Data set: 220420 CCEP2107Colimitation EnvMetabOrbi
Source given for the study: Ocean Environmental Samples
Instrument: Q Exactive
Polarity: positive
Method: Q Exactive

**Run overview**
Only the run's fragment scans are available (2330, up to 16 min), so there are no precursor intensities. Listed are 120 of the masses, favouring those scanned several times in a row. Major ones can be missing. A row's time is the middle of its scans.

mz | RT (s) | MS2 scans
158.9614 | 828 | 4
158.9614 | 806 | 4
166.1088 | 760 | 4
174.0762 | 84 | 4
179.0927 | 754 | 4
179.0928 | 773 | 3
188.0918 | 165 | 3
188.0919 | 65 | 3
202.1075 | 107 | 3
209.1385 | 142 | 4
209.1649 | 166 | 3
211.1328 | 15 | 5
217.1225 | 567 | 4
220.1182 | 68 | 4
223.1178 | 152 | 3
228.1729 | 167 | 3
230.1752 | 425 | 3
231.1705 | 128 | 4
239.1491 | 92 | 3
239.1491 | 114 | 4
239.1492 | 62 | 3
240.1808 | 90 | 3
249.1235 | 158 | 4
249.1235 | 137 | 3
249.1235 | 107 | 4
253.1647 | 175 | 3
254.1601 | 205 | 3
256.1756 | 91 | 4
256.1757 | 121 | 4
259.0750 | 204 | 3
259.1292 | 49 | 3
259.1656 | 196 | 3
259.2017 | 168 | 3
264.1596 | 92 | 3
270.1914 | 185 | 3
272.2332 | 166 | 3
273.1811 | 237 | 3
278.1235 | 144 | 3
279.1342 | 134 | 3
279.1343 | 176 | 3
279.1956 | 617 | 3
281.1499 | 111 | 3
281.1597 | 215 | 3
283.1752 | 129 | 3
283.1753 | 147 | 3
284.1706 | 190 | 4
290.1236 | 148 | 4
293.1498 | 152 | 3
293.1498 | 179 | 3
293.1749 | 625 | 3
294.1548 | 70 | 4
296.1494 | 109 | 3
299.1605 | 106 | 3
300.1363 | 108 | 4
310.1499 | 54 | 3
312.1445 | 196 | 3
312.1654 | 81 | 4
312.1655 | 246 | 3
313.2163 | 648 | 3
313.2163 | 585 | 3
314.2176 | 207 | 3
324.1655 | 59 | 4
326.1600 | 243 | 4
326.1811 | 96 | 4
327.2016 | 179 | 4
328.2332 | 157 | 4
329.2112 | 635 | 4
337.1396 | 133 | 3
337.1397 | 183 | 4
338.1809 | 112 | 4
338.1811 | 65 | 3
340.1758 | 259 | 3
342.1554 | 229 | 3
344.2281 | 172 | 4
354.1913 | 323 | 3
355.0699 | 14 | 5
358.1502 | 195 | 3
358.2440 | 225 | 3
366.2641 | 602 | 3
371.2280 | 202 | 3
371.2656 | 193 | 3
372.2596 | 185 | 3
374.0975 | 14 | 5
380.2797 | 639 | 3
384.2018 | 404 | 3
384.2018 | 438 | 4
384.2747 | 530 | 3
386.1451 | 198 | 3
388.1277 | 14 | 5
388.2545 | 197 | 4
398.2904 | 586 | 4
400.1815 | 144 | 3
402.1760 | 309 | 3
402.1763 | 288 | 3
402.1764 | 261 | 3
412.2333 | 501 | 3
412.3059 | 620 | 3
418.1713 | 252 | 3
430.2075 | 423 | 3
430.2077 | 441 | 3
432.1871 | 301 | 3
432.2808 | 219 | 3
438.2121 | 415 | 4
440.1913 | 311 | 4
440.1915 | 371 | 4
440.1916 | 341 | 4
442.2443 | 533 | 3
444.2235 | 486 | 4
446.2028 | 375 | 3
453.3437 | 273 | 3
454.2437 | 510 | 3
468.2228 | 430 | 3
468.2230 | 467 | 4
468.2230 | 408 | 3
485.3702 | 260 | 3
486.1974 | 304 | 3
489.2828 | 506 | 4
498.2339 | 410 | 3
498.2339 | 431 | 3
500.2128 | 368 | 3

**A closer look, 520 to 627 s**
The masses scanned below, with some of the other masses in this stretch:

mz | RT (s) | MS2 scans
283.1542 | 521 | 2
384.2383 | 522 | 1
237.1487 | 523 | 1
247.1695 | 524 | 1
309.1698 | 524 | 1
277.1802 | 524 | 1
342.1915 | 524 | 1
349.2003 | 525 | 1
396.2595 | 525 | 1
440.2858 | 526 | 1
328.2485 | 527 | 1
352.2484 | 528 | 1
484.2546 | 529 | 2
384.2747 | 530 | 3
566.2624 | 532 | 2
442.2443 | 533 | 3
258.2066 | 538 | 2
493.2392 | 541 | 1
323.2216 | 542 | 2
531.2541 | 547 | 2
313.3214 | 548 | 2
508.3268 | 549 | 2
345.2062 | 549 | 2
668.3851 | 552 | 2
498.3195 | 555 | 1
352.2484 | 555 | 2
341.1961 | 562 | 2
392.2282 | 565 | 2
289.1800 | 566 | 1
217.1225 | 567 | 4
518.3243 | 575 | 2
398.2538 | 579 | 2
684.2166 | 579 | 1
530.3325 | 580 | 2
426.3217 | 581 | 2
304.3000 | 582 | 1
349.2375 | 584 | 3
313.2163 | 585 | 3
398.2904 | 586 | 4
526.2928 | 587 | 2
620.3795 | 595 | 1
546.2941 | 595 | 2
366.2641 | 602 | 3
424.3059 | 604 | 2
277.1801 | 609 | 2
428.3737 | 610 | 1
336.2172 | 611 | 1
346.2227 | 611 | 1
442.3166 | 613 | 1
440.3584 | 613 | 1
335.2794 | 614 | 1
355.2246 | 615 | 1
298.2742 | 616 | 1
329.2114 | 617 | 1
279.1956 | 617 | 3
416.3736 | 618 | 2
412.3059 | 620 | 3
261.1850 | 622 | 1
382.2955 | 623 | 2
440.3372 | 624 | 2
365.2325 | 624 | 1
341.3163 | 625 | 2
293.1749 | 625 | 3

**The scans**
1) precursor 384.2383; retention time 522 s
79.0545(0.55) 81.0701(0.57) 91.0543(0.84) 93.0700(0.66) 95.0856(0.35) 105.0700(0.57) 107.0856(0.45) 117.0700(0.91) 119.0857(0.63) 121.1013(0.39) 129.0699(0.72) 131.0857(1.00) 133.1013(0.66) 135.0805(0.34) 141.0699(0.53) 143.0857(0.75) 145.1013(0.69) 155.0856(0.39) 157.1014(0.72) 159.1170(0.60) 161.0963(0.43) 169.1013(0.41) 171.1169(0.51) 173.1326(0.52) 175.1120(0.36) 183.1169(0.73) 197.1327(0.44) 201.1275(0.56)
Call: Likely formula C20H30O6 ([M+NH4]+, ion C20H34NO6+). Confidence 0.99.
Fragment ions:
- 79.0545: C6H7+
- 81.0701: C6H9+
- 91.0543: C7H7+
- 93.0700: C7H9+
- 95.0856: C7H11+
- 105.0700: C8H9+
- 107.0856: C8H11+
- 117.0700: C9H9+
- 119.0857: C9H11+
- 121.1013: C9H13+
- 129.0699: C10H9+
- 131.0857: C10H11+
- 133.1013: C10H13+
- 135.0805: C9H11O+
- 141.0699: C11H9+
- 143.0857: C11H11+
- 145.1013: C11H13+
- 155.0856: C12H11+
- 157.1014: C12H13+
- 159.1170: C12H15+
- 161.0963: C11H13O+
- 169.1013: C13H13+
- 171.1169: C13H15+
- 173.1326: C13H17+
- 175.1120: C12H15O+
- 183.1169: C14H15+
- 197.1327: C15H17+
- 201.1275: C14H17O+

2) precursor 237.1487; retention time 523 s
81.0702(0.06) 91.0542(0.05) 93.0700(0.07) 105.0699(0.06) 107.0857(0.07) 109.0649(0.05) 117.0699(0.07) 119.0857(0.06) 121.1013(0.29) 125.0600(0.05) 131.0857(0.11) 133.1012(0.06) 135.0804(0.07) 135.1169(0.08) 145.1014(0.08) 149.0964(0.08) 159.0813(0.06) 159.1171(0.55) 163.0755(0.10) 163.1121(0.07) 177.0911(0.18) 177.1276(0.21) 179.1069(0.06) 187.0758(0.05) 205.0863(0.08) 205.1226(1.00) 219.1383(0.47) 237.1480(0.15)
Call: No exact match. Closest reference: Methyl jasmonate, CCC=CCC1C(=O)CCC1CC(=O)OC ([M+H]+ 225.1485), shifted by +12.0000 (+C). So [M+H]+ of C14H20O3. Treat the relationship as a lead only.
Fragment ions:
- 81.0702: C6H9+
- 91.0542: C7H7+
- 93.0700: C7H9+
- 105.0699: C8H9+
- 107.0857: C8H11+
- 109.0649: C7H9O+
- 117.0699: C9H9+
- 119.0857: C9H11+
- 121.1013: C9H13+
- 131.0857: C10H11+
- 133.1012: C10H13+
- 135.0804: C9H11O+
- 135.1169: C10H15+
- 145.1014: C11H13+ loss of C3H8O3
- 149.0964: C10H13O+ loss of C4H8O2
- 159.1171: C12H15+ loss of C2H6O3
- 163.0755: C10H11O2+ loss of C4H10O
- 163.1121: C11H15O+ loss of C3H6O2
- 177.0911: C11H13O2+ loss of C3H8O
- 177.1276: C12H17O+ loss of C2H4O2
- 205.1226: C13H17O2+ loss of CH4O
- 219.1383: C14H19O2+ loss of H2O
- 237.1480: C14H21O3+ precursor

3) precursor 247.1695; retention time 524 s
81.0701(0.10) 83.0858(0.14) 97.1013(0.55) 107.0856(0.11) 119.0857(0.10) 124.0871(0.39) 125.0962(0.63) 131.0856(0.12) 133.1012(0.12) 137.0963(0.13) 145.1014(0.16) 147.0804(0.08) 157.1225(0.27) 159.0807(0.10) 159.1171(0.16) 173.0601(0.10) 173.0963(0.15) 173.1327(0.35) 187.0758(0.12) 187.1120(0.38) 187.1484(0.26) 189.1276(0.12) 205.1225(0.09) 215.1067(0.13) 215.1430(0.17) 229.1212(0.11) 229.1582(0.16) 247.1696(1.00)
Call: Composition C16H23O2+; not identified further. Confidence 0.99.
Fragment ions:
- 81.0701: C6H9+
- 83.0858: C6H11+
- 97.1013: C7H13+
- 107.0856: C8H11+
- 119.0857: C9H11+
- 125.0962: C8H13O+
- 131.0856: C10H11+
- 133.1012: C10H13+
- 137.0963: C9H13O+
- 145.1014: C11H13+
- 147.0804: C10H11O+
- 157.1225: C9H17O2+ loss of C7H6
- 159.0807: C11H11O+ loss of C5H12O
- 159.1171: C12H15+ loss of C4H8O2
- 173.0963: C12H13O+ loss of C4H10O
- 173.1327: C13H17+ loss of C3H6O2
- 187.1120: C13H15O+ loss of C3H8O
- 187.1484: C14H19+ loss of C2H4O2
- 189.1276: C13H17O+ loss of C3H6O
- 205.1225: C13H17O2+ loss of C3H6
- 215.1430: C15H19O+ loss of CH4O
- 229.1582: C16H21O+ loss of H2O
- 247.1696: C16H23O2+ precursor

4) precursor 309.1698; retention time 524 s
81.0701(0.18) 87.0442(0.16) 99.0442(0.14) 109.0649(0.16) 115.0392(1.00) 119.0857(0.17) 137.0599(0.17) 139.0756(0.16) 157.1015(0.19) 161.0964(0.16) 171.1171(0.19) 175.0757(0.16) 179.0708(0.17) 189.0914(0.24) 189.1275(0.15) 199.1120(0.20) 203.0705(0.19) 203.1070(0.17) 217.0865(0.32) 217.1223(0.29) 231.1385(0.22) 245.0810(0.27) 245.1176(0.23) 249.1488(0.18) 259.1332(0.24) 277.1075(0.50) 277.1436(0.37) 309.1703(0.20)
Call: Composition C17H25O5+; not identified further. Confidence 0.98.
Fragment ions:
- 81.0701: C6H9+
- 87.0442: C4H7O2+
- 99.0442: C5H7O2+
- 109.0649: C7H9O+
- 115.0392: C5H7O3+
- 119.0857: C9H11+
- 137.0599: C8H9O2+
- 139.0756: C8H11O2+
- 157.1015: C12H13+
- 161.0964: C11H13O+
- 171.1171: C13H15+
- 175.0757: C11H11O2+
- 179.0708: C10H11O3+
- 189.0914: C12H13O2+
- 189.1275: C13H17O+
- 199.1120: C14H15O+
- 203.1070: C13H15O2+
- 217.1223: C14H17O2+ loss of C3H8O3
- 231.1385: C15H19O2+ loss of C2H6O3
- 245.1176: C15H17O3+
- 249.1488: C15H21O3+ loss of C2H4O2
- 259.1332: C16H19O3+
- 277.1436: C16H21O4+ loss of CH4O
- 309.1703: C17H25O5+ precursor

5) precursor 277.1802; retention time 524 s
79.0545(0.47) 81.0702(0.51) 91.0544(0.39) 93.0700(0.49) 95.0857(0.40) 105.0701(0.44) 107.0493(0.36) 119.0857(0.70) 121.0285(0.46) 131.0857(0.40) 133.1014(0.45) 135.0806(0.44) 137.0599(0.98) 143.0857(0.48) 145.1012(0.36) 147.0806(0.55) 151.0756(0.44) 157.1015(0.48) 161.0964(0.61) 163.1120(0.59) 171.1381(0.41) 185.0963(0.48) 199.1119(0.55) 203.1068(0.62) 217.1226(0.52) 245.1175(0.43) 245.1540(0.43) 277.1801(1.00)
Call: Composition C17H25O3+; not identified further. Confidence 0.99.
Fragment ions:
- 79.0545: C6H7+
- 81.0702: C6H9+
- 91.0544: C7H7+
- 93.0700: C7H9+
- 95.0857: C7H11+
- 105.0701: C8H9+
- 107.0493: C7H7O+
- 119.0857: C9H11+
- 121.0285: C7H5O2+
- 131.0857: C10H11+
- 133.1014: C10H13+
- 135.0806: C9H11O+
- 137.0599: C8H9O2+
- 143.0857: C11H11+
- 145.1012: C11H13+
- 147.0806: C10H11O+
- 151.0756: C9H11O2+
- 157.1015: C12H13+
- 161.0964: C11H13O+
- 163.1120: C11H15O+
- 171.1381: C10H19O2+
- 199.1119: C14H15O+
- 203.1068: C13H15O2+ loss of C4H10O
- 217.1226: C14H17O2+ loss of C3H8O
- 245.1540: C16H21O2+ loss of CH4O
- 277.1801: C17H25O3+ precursor

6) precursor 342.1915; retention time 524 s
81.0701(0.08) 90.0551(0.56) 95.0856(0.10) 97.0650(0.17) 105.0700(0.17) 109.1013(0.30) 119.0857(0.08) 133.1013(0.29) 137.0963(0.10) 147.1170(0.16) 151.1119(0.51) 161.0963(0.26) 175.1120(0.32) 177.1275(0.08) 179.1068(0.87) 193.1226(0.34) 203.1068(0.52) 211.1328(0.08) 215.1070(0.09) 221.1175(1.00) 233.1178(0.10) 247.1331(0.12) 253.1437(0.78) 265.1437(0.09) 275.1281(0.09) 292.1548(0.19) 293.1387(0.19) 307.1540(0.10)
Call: Composition C17H28NO6+; not identified further. Confidence 0.97.
Fragment ions:
- 81.0701: C6H9+
- 90.0551: C3H8NO2+
- 95.0856: C7H11+
- 97.0650: C6H9O+
- 105.0700: C8H9+
- 109.1013: C8H13+
- 119.0857: C9H11+
- 133.1013: C10H13+
- 137.0963: C9H13O+
- 147.1170: C11H15+
- 151.1119: C10H15O+
- 161.0963: C11H13O+
- 175.1120: C12H15O+
- 177.1275: C12H17O+
- 179.1068: C11H15O2+
- 193.1226: C12H17O2+
- 211.1328: C12H19O3+
- 215.1070: C14H15O2+
- 221.1175: C13H17O3+
- 233.1178: C14H17O3+
- 247.1331: C15H19O3+
- 253.1437: C14H21O4+ loss of C3H7NO2
- 265.1437: C15H21O4+ loss of C2H7NO2
- 275.1281: C16H19O4+
- 292.1548: C16H22NO4+
- 293.1387: C16H21O5+
- 307.1540: C17H23O5+ loss of H2O + NH3

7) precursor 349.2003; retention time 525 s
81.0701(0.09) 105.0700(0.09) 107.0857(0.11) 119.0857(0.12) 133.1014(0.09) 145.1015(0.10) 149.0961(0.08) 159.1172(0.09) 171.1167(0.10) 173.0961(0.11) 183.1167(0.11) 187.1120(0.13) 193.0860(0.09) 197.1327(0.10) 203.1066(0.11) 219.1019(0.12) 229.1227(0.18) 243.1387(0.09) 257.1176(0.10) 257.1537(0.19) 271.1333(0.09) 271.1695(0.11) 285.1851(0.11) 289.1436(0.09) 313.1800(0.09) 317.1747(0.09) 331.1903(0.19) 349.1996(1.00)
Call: Composition C20H29O5+; not identified further. Confidence 1.00.
Fragment ions:
- 81.0701: C6H9+
- 105.0700: C8H9+
- 107.0857: C8H11+
- 119.0857: C9H11+
- 133.1014: C10H13+
- 145.1015: C11H13+
- 149.0961: C10H13O+
- 159.1172: C12H15+
- 171.1167: C13H15+
- 173.0961: C12H13O+
- 183.1167: C14H15+
- 187.1120: C13H15O+
- 193.0860: C11H13O3+
- 197.1327: C15H17+
- 203.1066: C13H15O2+
- 219.1019: C13H15O3+
- 229.1227: C15H17O2+
- 243.1387: C16H19O2+
- 257.1537: C17H21O2+ loss of C3H8O3
- 271.1333: C17H19O3+
- 271.1695: C18H23O2+ loss of C2H6O3
- 285.1851: C19H25O2+ loss of CH2O2 + H2O
- 289.1436: C17H21O4+ loss of C3H8O
- 313.1800: C20H25O3+ loss of 2 H2O
- 317.1747: C19H25O4+ loss of CH4O
- 331.1903: C20H27O4+ loss of H2O
- 349.1996: C20H29O5+ precursor

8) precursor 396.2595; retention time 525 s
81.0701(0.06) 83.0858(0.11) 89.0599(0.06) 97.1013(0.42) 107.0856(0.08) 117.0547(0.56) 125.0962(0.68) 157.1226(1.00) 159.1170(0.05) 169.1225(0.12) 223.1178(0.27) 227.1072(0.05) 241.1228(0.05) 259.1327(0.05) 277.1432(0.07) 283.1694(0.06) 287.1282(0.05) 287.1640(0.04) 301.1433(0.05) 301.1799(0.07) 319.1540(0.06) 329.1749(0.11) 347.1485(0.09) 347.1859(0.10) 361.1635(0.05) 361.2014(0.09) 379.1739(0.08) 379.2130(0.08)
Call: Likely formula C18H34O8 ([M+NH4]+, ion C18H38NO8+). Confidence 0.97.
Fragment ions:
- 81.0701: C6H9+
- 83.0858: C6H11+
- 89.0599: C4H9O2+
- 97.1013: C7H13+
- 107.0856: C8H11+
- 117.0547: C5H9O3+
- 125.0962: C8H13O+
- 157.1226: C9H17O2+
- 159.1170: C12H15+
- 169.1225: C10H17O2+
- 223.1178: C9H19O6+

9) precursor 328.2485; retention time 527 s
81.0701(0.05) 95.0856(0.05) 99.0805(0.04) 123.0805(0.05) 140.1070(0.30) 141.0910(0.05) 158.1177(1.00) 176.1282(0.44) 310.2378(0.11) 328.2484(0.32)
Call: Level 3: C18H33NO4 | [M+H]+ | CC(C)CC1NC(=O)CCCCCCCC(C)OC(=O)CC1O or isomer.
Fragment ions:
- 123.0805: C8H11O+
- 140.1070: C8H14NO+
- 158.1177: C8H16NO2+
- 176.1282: C8H18NO3+
- 310.2378: C18H32NO3+ loss of H2O
- 328.2484: C18H34NO4+ precursor

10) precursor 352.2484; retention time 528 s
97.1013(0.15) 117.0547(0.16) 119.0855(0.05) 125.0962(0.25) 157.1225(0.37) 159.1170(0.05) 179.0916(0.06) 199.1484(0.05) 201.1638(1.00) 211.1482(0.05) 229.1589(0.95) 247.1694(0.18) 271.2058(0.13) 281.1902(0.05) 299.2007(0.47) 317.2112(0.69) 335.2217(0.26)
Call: Likely formula C20H30O4 ([M+NH4]+, ion C20H34NO4+). Confidence 0.96.
Fragment ions:
- 97.1013: C7H13+
- 117.0547: C5H9O3+
- 119.0855: C9H11+
- 125.0962: C8H13O+
- 157.1225: C9H17O2+
- 159.1170: C12H15+
- 201.1638: C15H21+
- 247.1694: C16H23O2+
- 271.2058: C19H27O+
- 281.1902: C20H25O+
- 299.2007: C20H27O2+ loss of 2 H2O + NH3
- 317.2112: C20H29O3+ loss of H2O + NH3
- 335.2217: C20H31O4+ loss of NH3

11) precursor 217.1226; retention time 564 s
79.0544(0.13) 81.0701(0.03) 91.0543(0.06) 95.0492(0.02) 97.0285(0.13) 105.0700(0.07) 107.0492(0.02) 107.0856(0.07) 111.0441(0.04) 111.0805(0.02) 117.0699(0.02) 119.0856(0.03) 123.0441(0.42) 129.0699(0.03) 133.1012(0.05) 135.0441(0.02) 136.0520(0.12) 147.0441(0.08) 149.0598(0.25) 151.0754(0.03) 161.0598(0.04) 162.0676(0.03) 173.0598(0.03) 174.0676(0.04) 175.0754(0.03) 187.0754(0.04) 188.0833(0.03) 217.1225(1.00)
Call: Composition C14H17O2+; not identified further. Confidence 1.00.
Fragment ions:
- 79.0544: C6H7+
- 81.0701: C6H9+
- 91.0543: C7H7+
- 95.0492: C6H7O+
- 97.0285: C5H5O2+
- 105.0700: C8H9+
- 107.0492: C7H7O+
- 107.0856: C8H11+
- 111.0441: C6H7O2+
- 111.0805: C7H11O+
- 117.0699: C9H9+
- 119.0856: C9H11+ loss of C5H6O2
- 123.0441: C7H7O2+ loss of C7H10
- 129.0699: C10H9+ loss of C4H8O2
- 133.1012: C10H13+ loss of C4H4O2
- 135.0441: C8H7O2+ loss of C6H10
- 136.0520: C8H8O2+•
- 147.0441: C9H7O2+ loss of C5H10
- 149.0598: C9H9O2+ loss of C5H8
- 151.0754: C9H11O2+ loss of C5H6
- 161.0598: C10H9O2+ loss of C4H8
- 173.0598: C11H9O2+ loss of C3H8
- 175.0754: C11H11O2+ loss of C3H6
- 187.0754: C12H11O2+ loss of C2H6
- 217.1225: C14H17O2+ precursor

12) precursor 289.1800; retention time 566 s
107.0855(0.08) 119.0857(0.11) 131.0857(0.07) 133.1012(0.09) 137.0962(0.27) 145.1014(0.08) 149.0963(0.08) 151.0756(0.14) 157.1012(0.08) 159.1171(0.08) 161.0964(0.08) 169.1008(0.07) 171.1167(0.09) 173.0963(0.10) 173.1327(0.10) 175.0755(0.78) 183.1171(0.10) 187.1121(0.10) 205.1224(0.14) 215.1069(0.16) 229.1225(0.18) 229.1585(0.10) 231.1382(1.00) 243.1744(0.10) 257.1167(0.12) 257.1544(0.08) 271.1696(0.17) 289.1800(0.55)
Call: Composition C18H25O3+; not identified further. Possibly formed in the source. Confidence 0.99.
Fragment ions:
- 107.0855: C8H11+
- 119.0857: C9H11+
- 131.0857: C10H11+
- 133.1012: C10H13+
- 137.0962: C9H13O+
- 145.1014: C11H13+
- 149.0963: C10H13O+
- 151.0756: C9H11O2+
- 157.1012: C12H13+
- 159.1171: C12H15+
- 161.0964: C11H13O+
- 169.1008: C13H13+
- 171.1167: C13H15+
- 173.0963: C12H13O+
- 173.1327: C13H17+
- 175.0755: C11H11O2+
- 183.1171: C14H15+
- 187.1121: C13H15O+
- 205.1224: C13H17O2+ loss of C5H8O
- 215.1069: C14H15O2+ loss of C4H10O
- 229.1225: C15H17O2+ loss of C3H8O
- 229.1585: C16H21O+ loss of C2H4O2
- 231.1382: C15H19O2+ loss of C3H6O
- 243.1744: C17H23O+ loss of CH2O2
- 257.1544: C17H21O2+ loss of CH4O
- 271.1696: C18H23O2+ loss of H2O
- 289.1800: C18H25O3+ precursor

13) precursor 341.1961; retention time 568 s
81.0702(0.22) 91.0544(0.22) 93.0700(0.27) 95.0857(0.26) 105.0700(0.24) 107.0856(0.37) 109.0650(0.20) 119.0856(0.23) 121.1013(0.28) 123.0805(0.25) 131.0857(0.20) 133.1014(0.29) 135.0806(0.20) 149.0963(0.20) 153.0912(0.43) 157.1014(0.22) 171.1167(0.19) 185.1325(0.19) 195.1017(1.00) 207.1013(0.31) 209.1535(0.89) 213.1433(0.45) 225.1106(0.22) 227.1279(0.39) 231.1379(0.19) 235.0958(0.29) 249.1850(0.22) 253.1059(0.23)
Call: Composition C18H29O6+; not identified further. Confidence 0.97.
Fragment ions:
- 81.0702: C6H9+
- 91.0544: C7H7+
- 93.0700: C7H9+
- 95.0857: C7H11+
- 105.0700: C8H9+
- 107.0856: C8H11+
- 109.0650: C7H9O+
- 119.0856: C9H11+
- 121.1013: C9H13+
- 123.0805: C8H11O+
- 131.0857: C10H11+
- 133.1014: C10H13+
- 135.0806: C9H11O+
- 149.0963: C10H13O+
- 153.0912: C9H13O2+
- 157.1014: C12H13+
- 171.1167: C13H15+
- 185.1325: C14H17+
- 195.1017: C11H15O3+
- 207.1013: C12H15O3+
- 209.1535: C13H21O2+
- 227.1279: C12H19O4+
- 231.1379: C15H19O2+
- 249.1850: C16H25O2+ loss of C2H4O4

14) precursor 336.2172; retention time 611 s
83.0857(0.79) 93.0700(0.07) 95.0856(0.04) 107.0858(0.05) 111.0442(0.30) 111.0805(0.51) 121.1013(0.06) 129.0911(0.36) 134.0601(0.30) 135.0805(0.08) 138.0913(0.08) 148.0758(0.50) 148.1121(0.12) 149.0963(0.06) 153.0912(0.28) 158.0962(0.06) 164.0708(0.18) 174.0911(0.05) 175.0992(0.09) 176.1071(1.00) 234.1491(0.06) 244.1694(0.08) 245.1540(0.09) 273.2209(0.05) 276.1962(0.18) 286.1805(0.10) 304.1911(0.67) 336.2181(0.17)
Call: Composition C19H30NO4+; not identified further. Confidence 0.96.
Fragment ions:
- 83.0857: C6H11+
- 93.0700: C7H9+
- 95.0856: C7H11+
- 107.0858: C8H11+
- 111.0442: C6H7O2+
- 111.0805: C7H11O+
- 121.1013: C9H13+
- 129.0911: C7H13O2+
- 134.0601: C8H8NO+
- 135.0805: C9H11O+
- 138.0913: C8H12NO+
- 148.0758: C9H10NO+
- 148.1121: C10H14N+
- 149.0963: C10H13O+
- 153.0912: C9H13O2+
- 158.0962: C11H12N+
- 164.0708: C9H10NO2+
- 174.0911: C11H12NO+
- 176.1071: C11H14NO+
- 234.1491: C14H20NO2+
- 244.1694: C16H22NO+ loss of C3H8O3
- 245.1540: C16H21O2+ loss of C3H9NO2
- 276.1962: C17H26NO2+ loss of C2H4O2
- 286.1805: C18H24NO2+
- 304.1911: C18H26NO3+ loss of CH4O
- 336.2181: C19H30NO4+ precursor

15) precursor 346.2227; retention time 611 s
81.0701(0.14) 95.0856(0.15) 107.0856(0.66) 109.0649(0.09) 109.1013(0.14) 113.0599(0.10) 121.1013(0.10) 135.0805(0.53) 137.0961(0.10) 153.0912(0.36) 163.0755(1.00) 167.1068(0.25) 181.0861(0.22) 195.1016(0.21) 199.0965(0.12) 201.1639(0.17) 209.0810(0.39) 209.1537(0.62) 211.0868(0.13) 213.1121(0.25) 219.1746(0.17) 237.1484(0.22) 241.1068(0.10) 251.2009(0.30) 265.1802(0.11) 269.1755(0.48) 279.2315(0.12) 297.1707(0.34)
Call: Likely formula C17H28O6 ([M+NH4]+, ion C17H32NO6+). Confidence 0.98.
Fragment ions:
- 81.0701: C6H9+
- 95.0856: C7H11+
- 107.0856: C8H11+
- 109.0649: C7H9O+
- 109.1013: C8H13+
- 113.0599: C6H9O2+
- 121.1013: C9H13+
- 135.0805: C9H11O+
- 137.0961: C9H13O+
- 153.0912: C9H13O2+
- 163.0755: C10H11O2+
- 167.1068: C10H15O2+
- 181.0861: C10H13O3+
- 199.0965: C10H15O4+
- 201.1639: C15H21+
- 209.1537: C13H21O2+
- 213.1121: C11H17O4+
- 219.1746: C15H23O+
- 237.1484: C14H21O3+
- 251.2009: C16H27O2+ loss of CH5NO4
- 265.1802: C16H25O3+
- 269.1755: C15H25O4+ loss of C2H7NO2
- 297.1707: C16H25O5+

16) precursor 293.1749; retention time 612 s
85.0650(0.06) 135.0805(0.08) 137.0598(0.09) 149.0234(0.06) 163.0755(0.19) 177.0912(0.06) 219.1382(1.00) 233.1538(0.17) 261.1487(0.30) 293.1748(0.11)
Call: Composition C17H25O4+; not identified further. Confidence 1.00.
Fragment ions:
- 85.0650: C5H9O+
- 135.0805: C9H11O+
- 137.0598: C8H9O2+
- 149.0234: C8H5O3+
- 163.0755: C10H11O2+
- 177.0912: C11H13O2+
- 219.1382: C14H19O2+ loss of C3H6O2
- 233.1538: C15H21O2+ loss of C2H4O2
- 261.1487: C16H21O3+ loss of CH4O
- 293.1748: C17H25O4+ precursor

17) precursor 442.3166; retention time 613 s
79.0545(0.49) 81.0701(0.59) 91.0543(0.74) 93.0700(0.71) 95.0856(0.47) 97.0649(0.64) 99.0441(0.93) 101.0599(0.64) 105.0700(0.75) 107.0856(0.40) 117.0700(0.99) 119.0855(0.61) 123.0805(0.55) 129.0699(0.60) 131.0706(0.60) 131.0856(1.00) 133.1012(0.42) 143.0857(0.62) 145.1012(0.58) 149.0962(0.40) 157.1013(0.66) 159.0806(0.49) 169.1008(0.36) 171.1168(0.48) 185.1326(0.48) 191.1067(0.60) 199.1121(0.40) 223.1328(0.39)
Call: Likely formula C24H40O6 ([M+NH4]+, ion C24H44NO6+). Confidence 0.90.
Fragment ions:
- 79.0545: C6H7+
- 81.0701: C6H9+
- 91.0543: C7H7+
- 93.0700: C7H9+
- 95.0856: C7H11+
- 97.0649: C6H9O+
- 99.0441: C5H7O2+
- 101.0599: C5H9O2+
- 105.0700: C8H9+
- 107.0856: C8H11+
- 117.0700: C9H9+
- 119.0855: C9H11+
- 123.0805: C8H11O+
- 129.0699: C10H9+
- 131.0706: C6H11O3+
- 131.0856: C10H11+
- 133.1012: C10H13+
- 143.0857: C11H11+
- 145.1012: C11H13+
- 149.0962: C10H13O+
- 157.1013: C12H13+
- 159.0806: C11H11O+
- 169.1008: C13H13+
- 171.1168: C13H15+
- 185.1326: C14H17+
- 191.1067: C12H15O2+
- 199.1121: C14H15O+
- 223.1328: C13H19O3+

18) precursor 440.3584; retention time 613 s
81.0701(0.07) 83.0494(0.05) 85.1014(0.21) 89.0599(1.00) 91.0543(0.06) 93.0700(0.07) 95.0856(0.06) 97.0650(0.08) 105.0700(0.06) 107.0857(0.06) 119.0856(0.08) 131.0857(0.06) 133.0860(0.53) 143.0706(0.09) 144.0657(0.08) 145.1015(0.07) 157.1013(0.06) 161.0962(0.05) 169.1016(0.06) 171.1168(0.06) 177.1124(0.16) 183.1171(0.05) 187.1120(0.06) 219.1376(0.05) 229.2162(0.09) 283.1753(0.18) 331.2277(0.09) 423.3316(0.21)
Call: Likely formula C22H46O7 ([M+NH4]+, ion C22H50NO7+). Confidence 0.95.
Ranked candidates for C22H46O7 [M+NH4]+:
- CCCCCCCCCCOCCOCCOCCOCCOCCOCCO (44%)
- CC(C)CCCCCCCOCCOCCOCCOCCOCCOCCO (5%)
- something else (51%)
Fragment ions:
- 81.0701: C6H9+
- 83.0494: C5H7O+
- 85.1014: C6H13+
- 89.0599: C4H9O2+
- 91.0543: C7H7+
- 93.0700: C7H9+
- 95.0856: C7H11+
- 97.0650: C6H9O+
- 105.0700: C8H9+
- 107.0857: C8H11+
- 119.0856: C9H11+
- 131.0857: C10H11+
- 133.0860: C6H13O3+
- 143.0706: C7H11O3+
- 145.1015: C11H13+
- 157.1013: C12H13+
- 161.0962: C11H13O+
- 169.1016: C13H13+
- 171.1168: C13H15+
- 177.1124: C8H17O4+
- 183.1171: C14H15+
- 187.1120: C13H15O+
- 219.1376: C14H19O2+
- 229.2162: C14H29O2+
- 283.1753: C12H27O7+
- 423.3316: C22H47O7+ loss of NH3

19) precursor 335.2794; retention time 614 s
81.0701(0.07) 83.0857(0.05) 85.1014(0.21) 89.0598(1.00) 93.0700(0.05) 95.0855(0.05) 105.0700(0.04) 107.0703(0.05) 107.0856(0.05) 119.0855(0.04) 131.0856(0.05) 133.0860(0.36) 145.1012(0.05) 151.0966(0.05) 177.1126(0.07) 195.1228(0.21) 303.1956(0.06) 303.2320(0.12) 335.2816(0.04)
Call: Likely formula C18H38O5 ([M+H]+, ion C18H39O5+). Confidence 0.95.
Fragment ions:
- 81.0701: C6H9+
- 83.0857: C6H11+
- 85.1014: C6H13+
- 93.0700: C7H9+
- 95.0855: C7H11+
- 105.0700: C8H9+
- 107.0703: C4H11O3+
- 107.0856: C8H11+
- 119.0855: C9H11+
- 131.0856: C10H11+
- 145.1012: C11H13+
- 151.0966: C6H15O4+
- 195.1228: C8H19O5+
- 335.2816: C18H39O5+ precursor

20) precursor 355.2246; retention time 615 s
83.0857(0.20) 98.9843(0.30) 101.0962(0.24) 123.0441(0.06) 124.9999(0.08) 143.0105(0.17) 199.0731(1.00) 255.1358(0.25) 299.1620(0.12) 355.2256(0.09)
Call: Likely formula C16H35O6P ([M+H]+, ion C16H36O6P+). Confidence 0.98.
Ranked candidates for C16H35O6P [M+H]+:
- CCCCOCCOP(=O)(OCCCC)OCCOCCCC (in silico) (22%)
- something else (78%)
Fragment ions:
- 83.0857: C6H11+
- 98.9843: H4O4P+
- 101.0962: C6H13O+
- 123.0441: C7H7O2+
- 124.9999: C2H6O4P+
- 143.0105: C2H8O5P+
- 199.0731: C6H16O5P+
- 255.1358: C10H24O5P+
- 299.1620: C12H28O6P+ loss of C4H8
- 355.2256: C16H36O6P+ precursor

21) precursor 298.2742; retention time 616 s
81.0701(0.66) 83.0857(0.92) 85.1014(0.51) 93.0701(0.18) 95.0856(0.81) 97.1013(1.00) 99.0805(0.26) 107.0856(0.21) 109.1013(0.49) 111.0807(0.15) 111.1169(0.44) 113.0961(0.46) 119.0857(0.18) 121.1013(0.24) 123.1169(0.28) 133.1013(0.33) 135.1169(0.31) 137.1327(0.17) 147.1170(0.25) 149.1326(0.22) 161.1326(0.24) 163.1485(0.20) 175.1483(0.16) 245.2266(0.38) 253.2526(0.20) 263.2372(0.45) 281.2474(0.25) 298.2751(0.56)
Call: Composition C18H36NO2+; not identified further. Confidence 1.00.
Fragment ions:
- 81.0701: C6H9+
- 83.0857: C6H11+
- 85.1014: C6H13+
- 93.0701: C7H9+
- 95.0856: C7H11+
- 97.1013: C7H13+
- 99.0805: C6H11O+
- 107.0856: C8H11+
- 109.1013: C8H13+
- 111.0807: C7H11O+
- 111.1169: C8H15+
- 113.0961: C7H13O+
- 119.0857: C9H11+
- 121.1013: C9H13+
- 123.1169: C9H15+
- 133.1013: C10H13+
- 135.1169: C10H15+
- 137.1327: C10H17+
- 147.1170: C11H15+
- 149.1326: C11H17+
- 161.1326: C12H17+
- 163.1485: C12H19+
- 245.2266: C18H29+ loss of 2 H2O + NH3
- 253.2526: C17H33O+ loss of CH3NO
- 263.2372: C18H31O+ loss of H2O + NH3
- 281.2474: C18H33O2+ loss of NH3
- 298.2751: C18H36NO2+ precursor

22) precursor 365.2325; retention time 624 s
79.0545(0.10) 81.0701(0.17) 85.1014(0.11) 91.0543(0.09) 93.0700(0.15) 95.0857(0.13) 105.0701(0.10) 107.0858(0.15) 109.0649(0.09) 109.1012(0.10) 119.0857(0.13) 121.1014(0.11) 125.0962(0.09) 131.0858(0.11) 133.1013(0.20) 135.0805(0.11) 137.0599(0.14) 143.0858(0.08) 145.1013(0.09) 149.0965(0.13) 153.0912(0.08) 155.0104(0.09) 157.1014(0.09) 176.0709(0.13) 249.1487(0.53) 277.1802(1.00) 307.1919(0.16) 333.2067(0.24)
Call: Likely formula C21H32O5 ([M+H]+, ion C21H33O5+). Confidence 0.83.
Fragment ions:
- 79.0545: C6H7+
- 81.0701: C6H9+
- 85.1014: C6H13+
- 91.0543: C7H7+
- 93.0700: C7H9+
- 95.0857: C7H11+
- 105.0701: C8H9+
- 107.0858: C8H11+
- 109.0649: C7H9O+
- 109.1012: C8H13+
- 119.0857: C9H11+
- 121.1014: C9H13+
- 125.0962: C8H13O+
- 131.0858: C10H11+
- 133.1013: C10H13+
- 135.0805: C9H11O+
- 137.0599: C8H9O2+
- 143.0858: C11H11+
- 145.1013: C11H13+
- 149.0965: C10H13O+
- 153.0912: C9H13O2+
- 157.1014: C12H13+
- 249.1487: C15H21O3+
- 277.1802: C17H25O3+ loss of C4H8O2
- 333.2067: C20H29O4+ loss of CH4O

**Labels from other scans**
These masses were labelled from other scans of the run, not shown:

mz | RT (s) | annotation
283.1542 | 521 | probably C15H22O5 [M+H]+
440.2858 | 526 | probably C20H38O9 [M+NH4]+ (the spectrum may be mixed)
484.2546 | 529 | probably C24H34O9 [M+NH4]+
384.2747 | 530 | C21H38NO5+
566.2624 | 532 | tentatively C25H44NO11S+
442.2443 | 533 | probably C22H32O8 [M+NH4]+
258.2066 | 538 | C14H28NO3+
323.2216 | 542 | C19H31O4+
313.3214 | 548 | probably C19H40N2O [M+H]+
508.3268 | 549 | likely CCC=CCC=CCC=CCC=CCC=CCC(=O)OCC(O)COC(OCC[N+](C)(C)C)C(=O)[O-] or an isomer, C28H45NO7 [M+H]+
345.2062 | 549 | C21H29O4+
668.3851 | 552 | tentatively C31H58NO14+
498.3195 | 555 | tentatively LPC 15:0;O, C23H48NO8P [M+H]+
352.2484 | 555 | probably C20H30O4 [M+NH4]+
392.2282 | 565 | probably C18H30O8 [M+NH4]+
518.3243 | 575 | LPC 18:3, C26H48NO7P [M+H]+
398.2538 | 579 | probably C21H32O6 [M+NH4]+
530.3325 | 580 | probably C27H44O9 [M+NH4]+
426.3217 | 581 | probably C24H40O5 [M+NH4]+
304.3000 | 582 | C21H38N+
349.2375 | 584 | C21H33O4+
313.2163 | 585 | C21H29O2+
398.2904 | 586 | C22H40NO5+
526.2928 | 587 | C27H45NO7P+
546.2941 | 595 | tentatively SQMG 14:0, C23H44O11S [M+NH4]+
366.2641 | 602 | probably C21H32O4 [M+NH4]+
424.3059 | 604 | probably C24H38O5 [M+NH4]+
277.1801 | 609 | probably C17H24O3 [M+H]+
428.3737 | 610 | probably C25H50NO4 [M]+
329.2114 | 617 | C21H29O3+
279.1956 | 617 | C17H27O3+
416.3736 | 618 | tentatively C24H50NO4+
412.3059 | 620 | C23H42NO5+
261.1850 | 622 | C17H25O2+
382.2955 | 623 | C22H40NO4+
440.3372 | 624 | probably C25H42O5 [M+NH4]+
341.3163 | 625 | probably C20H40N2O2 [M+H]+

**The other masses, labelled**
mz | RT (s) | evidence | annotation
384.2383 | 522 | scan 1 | probably C20H30O6 [M+NH4]+
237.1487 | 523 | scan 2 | probably C14H20O3 [M+H]+
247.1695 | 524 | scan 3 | C16H23O2+
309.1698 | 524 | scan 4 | C17H25O5+
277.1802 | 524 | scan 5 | C17H25O3+
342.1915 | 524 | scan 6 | C17H28NO6+
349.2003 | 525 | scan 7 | C20H29O5+
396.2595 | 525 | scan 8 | probably C18H34O8 [M+NH4]+
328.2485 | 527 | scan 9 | tentatively CC(C)CC1NC(=O)CCCCCCCC(C)OC(=O)CC1O or an isomer, C18H33NO4 [M+H]+
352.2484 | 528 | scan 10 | probably C20H30O4 [M+NH4]+
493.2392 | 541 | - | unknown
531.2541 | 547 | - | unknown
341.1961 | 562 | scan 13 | C18H29O6+
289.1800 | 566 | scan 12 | C18H25O3+
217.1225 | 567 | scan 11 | C14H17O2+
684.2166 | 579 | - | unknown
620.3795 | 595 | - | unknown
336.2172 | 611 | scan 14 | C19H30NO4+
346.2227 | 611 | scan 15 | probably C17H28O6 [M+NH4]+
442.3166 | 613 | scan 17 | probably C24H40O6 [M+NH4]+
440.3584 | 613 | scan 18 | probably C22H46O7 [M+NH4]+
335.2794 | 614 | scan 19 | probably C18H38O5 [M+H]+
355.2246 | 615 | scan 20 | probably C16H35O6P [M+H]+
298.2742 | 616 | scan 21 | C18H36NO2+
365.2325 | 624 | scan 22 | probably C21H32O5 [M+H]+
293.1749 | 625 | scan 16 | C17H25O4+